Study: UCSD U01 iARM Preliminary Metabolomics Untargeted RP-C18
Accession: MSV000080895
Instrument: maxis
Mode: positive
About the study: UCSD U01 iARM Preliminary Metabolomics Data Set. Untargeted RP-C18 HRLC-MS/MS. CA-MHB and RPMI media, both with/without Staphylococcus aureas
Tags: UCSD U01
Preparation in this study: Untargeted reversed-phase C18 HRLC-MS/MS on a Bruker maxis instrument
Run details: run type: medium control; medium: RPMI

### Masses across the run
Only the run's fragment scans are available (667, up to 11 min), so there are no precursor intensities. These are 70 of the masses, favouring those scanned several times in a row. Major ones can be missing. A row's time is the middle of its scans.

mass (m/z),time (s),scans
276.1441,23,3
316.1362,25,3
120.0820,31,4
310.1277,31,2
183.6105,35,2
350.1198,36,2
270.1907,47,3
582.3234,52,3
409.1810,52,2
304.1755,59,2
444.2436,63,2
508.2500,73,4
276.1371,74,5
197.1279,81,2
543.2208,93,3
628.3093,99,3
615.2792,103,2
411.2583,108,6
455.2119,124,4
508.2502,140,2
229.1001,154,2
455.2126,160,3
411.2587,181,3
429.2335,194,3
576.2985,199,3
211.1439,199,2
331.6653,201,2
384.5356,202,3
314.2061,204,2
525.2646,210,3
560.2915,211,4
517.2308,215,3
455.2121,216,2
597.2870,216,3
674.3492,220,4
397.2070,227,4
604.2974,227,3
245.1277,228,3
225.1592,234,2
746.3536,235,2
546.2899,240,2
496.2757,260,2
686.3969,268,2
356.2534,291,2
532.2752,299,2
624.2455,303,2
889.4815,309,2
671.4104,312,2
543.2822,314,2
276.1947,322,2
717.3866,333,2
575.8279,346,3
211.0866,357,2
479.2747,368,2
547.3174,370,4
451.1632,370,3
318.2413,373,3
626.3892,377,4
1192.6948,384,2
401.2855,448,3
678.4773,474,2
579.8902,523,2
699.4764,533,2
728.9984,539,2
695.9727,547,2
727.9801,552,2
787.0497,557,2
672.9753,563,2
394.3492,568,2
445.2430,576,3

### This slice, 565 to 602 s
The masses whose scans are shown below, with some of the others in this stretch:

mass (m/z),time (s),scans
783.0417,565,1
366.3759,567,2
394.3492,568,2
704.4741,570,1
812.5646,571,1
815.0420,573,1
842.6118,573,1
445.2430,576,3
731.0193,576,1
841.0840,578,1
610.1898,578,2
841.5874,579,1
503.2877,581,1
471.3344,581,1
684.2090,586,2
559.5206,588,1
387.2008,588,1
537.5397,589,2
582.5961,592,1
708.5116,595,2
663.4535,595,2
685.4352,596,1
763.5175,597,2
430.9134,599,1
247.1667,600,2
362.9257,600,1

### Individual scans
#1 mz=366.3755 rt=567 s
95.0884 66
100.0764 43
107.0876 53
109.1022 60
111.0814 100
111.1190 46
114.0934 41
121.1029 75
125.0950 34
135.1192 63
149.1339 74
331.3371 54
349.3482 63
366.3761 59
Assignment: A weak lead: FA 24:1 amide, C24H47NO, [M+H]+.
Peak assignments:
m/z 100.0764 C5H10NO+
m/z 107.0876 C8H11+
m/z 109.1022 C8H13+
m/z 111.0814 C7H11O+
m/z 111.1190 C8H15+
m/z 114.0934 C6H12NO+
m/z 121.1029 C9H13+
m/z 125.0950 C8H13O+
m/z 149.1339 C11H17+
m/z 331.3371 C24H43+ (H2O + NH3 lost)
m/z 349.3482 C24H45O+ (NH3 lost)
m/z 366.3761 precursor

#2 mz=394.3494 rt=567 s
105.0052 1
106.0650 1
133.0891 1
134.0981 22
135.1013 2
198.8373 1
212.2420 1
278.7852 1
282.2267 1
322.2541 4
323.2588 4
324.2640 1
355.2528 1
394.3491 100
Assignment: Likely DODPA, CC(C)(C)CC(C)(C)c1ccc(Nc2ccc(C(C)(C)CC(C)(C)C)cc2)cc1 (C28H43N, [M+H]+). Class: Benzene and substituted derivatives.
Peak assignments:
m/z 134.0981 C9H12N+
m/z 322.2541 C23H32N+ (piece *C(C)(C)c1ccc(Nc2ccc(C(C)(C)CC(C)(C)C)cc2)cc1)
m/z 394.3491 precursor
Candidates for C28H43N [M+H]+, with the chance of each:
DODPA, CC(C)(C)CC(C)(C)c1ccc(Nc2ccc(C(C)(C)CC(C)(C)C)cc2)cc1: 0.70
CCCCCC(C)(C)c1ccc(Nc2ccc(C(C)(C)CCCCC)cc2)cc1: 0.12
CCC(C)(C)C(C)(C)c1ccc(Nc2ccc(C(C)(C)C(C)(C)CC)cc2)cc1: 0.04
not listed: 0.14

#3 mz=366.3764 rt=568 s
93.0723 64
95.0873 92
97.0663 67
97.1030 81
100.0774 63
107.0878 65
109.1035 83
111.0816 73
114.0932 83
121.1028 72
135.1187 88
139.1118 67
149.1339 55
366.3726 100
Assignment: A weak lead: FA 24:1 amide, C24H47NO, [M+H]+.
Peak assignments:
m/z 95.0873 C7H11+
m/z 97.0663 C6H9O+
m/z 97.1030 C7H13+
m/z 100.0774 C5H10NO+
m/z 107.0878 C8H11+
m/z 111.0816 C7H11O+
m/z 114.0932 C6H12NO+
m/z 121.1028 C9H13+
m/z 135.1187 C10H15+
m/z 139.1118 C9H15O+
m/z 149.1339 C11H17+
m/z 366.3726 precursor

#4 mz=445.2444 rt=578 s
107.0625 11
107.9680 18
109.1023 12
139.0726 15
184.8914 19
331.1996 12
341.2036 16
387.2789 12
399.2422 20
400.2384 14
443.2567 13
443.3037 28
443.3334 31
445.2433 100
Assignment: Losses from the precursor: CH2O2 to 399.2422. Small ions: 109.1023 C8H13+. No confident formula. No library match.

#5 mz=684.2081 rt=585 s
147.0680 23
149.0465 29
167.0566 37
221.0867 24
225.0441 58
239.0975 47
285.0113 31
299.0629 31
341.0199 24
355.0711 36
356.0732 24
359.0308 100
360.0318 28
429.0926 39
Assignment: Reads as siloxane background ion.

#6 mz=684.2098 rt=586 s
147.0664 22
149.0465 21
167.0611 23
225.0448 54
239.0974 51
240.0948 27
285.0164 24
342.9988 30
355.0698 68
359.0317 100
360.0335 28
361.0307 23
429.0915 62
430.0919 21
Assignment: Reads as siloxane background ion.

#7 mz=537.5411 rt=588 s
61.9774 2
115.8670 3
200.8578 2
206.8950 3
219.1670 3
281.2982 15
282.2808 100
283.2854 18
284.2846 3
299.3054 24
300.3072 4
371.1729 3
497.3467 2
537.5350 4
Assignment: Tentatively N-[2-(hexadecanoylamino)ethyl]hexadecanamide, CCCCCCCCCCCCCCCC(=O)NCCNC(=O)CCCCCCCCCCCCCCC or a related isomer (C34H68N2O2, [M+H]+). Class: Fatty Acyls.
Peak assignments:
m/z 281.2982 C18H37N2+
m/z 282.2808 C18H36NO+
m/z 299.3054 C18H39N2O+
m/z 537.5350 precursor

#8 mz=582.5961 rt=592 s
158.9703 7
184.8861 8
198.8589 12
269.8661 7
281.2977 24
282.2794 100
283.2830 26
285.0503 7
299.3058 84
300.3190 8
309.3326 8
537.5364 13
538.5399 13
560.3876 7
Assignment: Tentatively N-[2-(hexadecanoylamino)ethyl]octadecanamide, CCCCCCCCCCCCCCCCCC(=O)NCCNC(=O)CCCCCCCCCCCCCCC or a related isomer (C36H72N2O2, [M+NH4]+). This scan alone may not settle the call.
Peak assignments:
m/z 281.2977 C18H37N2+
m/z 282.2794 C18H36NO+
m/z 299.3058 C18H39N2O+
m/z 537.5364 C34H69N2O2+ (C2H7N lost)

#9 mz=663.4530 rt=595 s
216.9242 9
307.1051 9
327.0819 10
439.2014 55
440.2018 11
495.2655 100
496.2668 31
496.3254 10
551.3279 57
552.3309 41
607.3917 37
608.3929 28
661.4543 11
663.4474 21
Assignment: Likely Tris(2,4-di-tert-butylphenyl)phosphate, CC(C)(C)c1ccc(OP(=O)(Oc2ccc(C(C)(C)C)cc2C(C)(C)C)Oc2ccc(C(C)(C)C)cc2C(C)(C)C)c(C(C)(C)C)c1 (C42H63O4P, [M+H]+). Class: Organic phosphoric acids and derivatives.
Peak assignments:
m/z 439.2014 C26H32O4P+
m/z 495.2655 C30H40O4P+
m/z 551.3279 C34H48O4P+
m/z 607.3917 C38H56O4P+ (C4H8 lost)
Candidates for C42H63O4P [M+H]+, with the chance of each:
Tris(2,4-di-tert-butylphenyl)phosphate, CC(C)(C)c1ccc(OP(=O)(Oc2ccc(C(C)(C)C)cc2C(C)(C)C)Oc2ccc(C(C)(C)C)cc2C(C)(C)C)c(C(C)(C)C)c1: 0.80
not listed: 0.20

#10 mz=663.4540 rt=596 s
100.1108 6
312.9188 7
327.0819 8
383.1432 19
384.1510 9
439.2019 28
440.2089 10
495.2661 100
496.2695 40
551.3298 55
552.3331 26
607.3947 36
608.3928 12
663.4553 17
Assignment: Likely Tris(2,4-di-tert-butylphenyl)phosphate, CC(C)(C)c1ccc(OP(=O)(Oc2ccc(C(C)(C)C)cc2C(C)(C)C)Oc2ccc(C(C)(C)C)cc2C(C)(C)C)c(C(C)(C)C)c1 (C42H63O4P, [M+H]+). Class: Organic phosphoric acids and derivatives.
Peak assignments:
m/z 383.1432 C22H24O4P+
m/z 439.2019 C26H32O4P+
m/z 495.2661 C30H40O4P+
m/z 551.3298 C34H48O4P+
m/z 607.3947 C38H56O4P+ (C4H8 lost)
m/z 663.4553 precursor
Candidates for C42H63O4P [M+H]+, with the chance of each:
Tris(2,4-di-tert-butylphenyl)phosphate, CC(C)(C)c1ccc(OP(=O)(Oc2ccc(C(C)(C)C)cc2C(C)(C)C)Oc2ccc(C(C)(C)C)cc2C(C)(C)C)c(C(C)(C)C)c1: 0.80
not listed: 0.20

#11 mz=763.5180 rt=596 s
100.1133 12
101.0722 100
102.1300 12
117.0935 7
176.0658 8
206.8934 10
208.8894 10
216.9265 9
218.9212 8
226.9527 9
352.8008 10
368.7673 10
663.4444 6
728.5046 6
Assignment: Small ions: 101.0722 C4H9N2O+, 100.1133 C6H14N+. No confident formula. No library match.

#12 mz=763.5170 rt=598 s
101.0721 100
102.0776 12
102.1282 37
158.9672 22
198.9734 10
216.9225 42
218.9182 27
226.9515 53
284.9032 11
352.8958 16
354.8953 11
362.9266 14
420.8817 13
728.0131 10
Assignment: Small ions: 102.1282 C6H16N+, 101.0721 C4H9N2O+. No confident formula. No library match.

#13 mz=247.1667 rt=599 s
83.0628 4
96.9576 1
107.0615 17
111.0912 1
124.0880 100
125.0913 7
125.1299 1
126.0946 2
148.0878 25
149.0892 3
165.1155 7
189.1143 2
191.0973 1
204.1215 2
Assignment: Best ion formula, uncertain: C12H19N6+.
Peak assignments:
m/z 107.0615 C6H7N2+
m/z 124.0880 C6H10N3+
m/z 148.0878 C8H10N3+ (C4H9N3 lost)
m/z 165.1155 C8H13N4+ (C4H6N2 lost)

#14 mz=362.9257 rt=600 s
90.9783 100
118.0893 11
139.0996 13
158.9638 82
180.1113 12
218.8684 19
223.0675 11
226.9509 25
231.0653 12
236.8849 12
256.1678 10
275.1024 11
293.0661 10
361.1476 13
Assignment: Reads as salt cluster ion. This scan alone may not settle the call.

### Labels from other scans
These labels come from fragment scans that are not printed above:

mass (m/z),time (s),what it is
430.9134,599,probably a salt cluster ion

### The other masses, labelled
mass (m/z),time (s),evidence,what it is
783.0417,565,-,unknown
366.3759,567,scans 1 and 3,"tentatively FA 24:1 amide, C24H47NO [M+H]+, usually a lab contaminant"
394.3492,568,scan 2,"likely DODPA, C28H43N [M+H]+, usually a lab contaminant"
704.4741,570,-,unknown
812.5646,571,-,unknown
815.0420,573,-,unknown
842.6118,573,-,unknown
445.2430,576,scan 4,unknown
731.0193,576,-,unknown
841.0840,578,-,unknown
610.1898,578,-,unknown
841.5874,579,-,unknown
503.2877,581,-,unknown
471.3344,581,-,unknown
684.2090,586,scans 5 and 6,probably a siloxane background ion
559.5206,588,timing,"probably [M+Na]+ of the molecule that gives 537.5397 (tentatively N-[2-(hexadecanoylamino)ethyl]hexadecanamide or an isomer), usually a lab contaminant"
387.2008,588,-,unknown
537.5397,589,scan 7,"tentatively N-[2-(hexadecanoylamino)ethyl]hexadecanamide or an isomer, C34H68N2O2 [M+H]+, usually a lab contaminant"
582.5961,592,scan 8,"tentatively N-[2-(hexadecanoylamino)ethyl]octadecanamide or an isomer, C36H72N2O2 [M+NH4]+, usually a lab contaminant"
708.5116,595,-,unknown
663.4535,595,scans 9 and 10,"likely Tris(2,4-di-tert-butylphenyl)phosphate, C42H63O4P [M+H]+, usually a lab contaminant"
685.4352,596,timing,"probably [M+Na]+ of the molecule that gives 663.4535 (likely Tris(2,4-di-tert-butylphenyl)phosphate), usually a lab contaminant"
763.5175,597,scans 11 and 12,unknown
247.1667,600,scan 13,tentatively C12H19N6+
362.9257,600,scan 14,probably a salt cluster ion

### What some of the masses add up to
- At 589 s, 2 masses probably come from one molecule, tentatively N-[2-(hexadecanoylamino)ethyl]hexadecanamide or an isomer (C34H68N2O2), usually a lab contaminant: 537.5397 [M+H]+ and 559.5206 [M+Na]+.
- At 595 s, 2 masses probably come from one molecule, likely Tris(2,4-di-tert-butylphenyl)phosphate (C42H63O4P), usually a lab contaminant: 663.4535 [M+H]+ and 685.4352 [M+Na]+.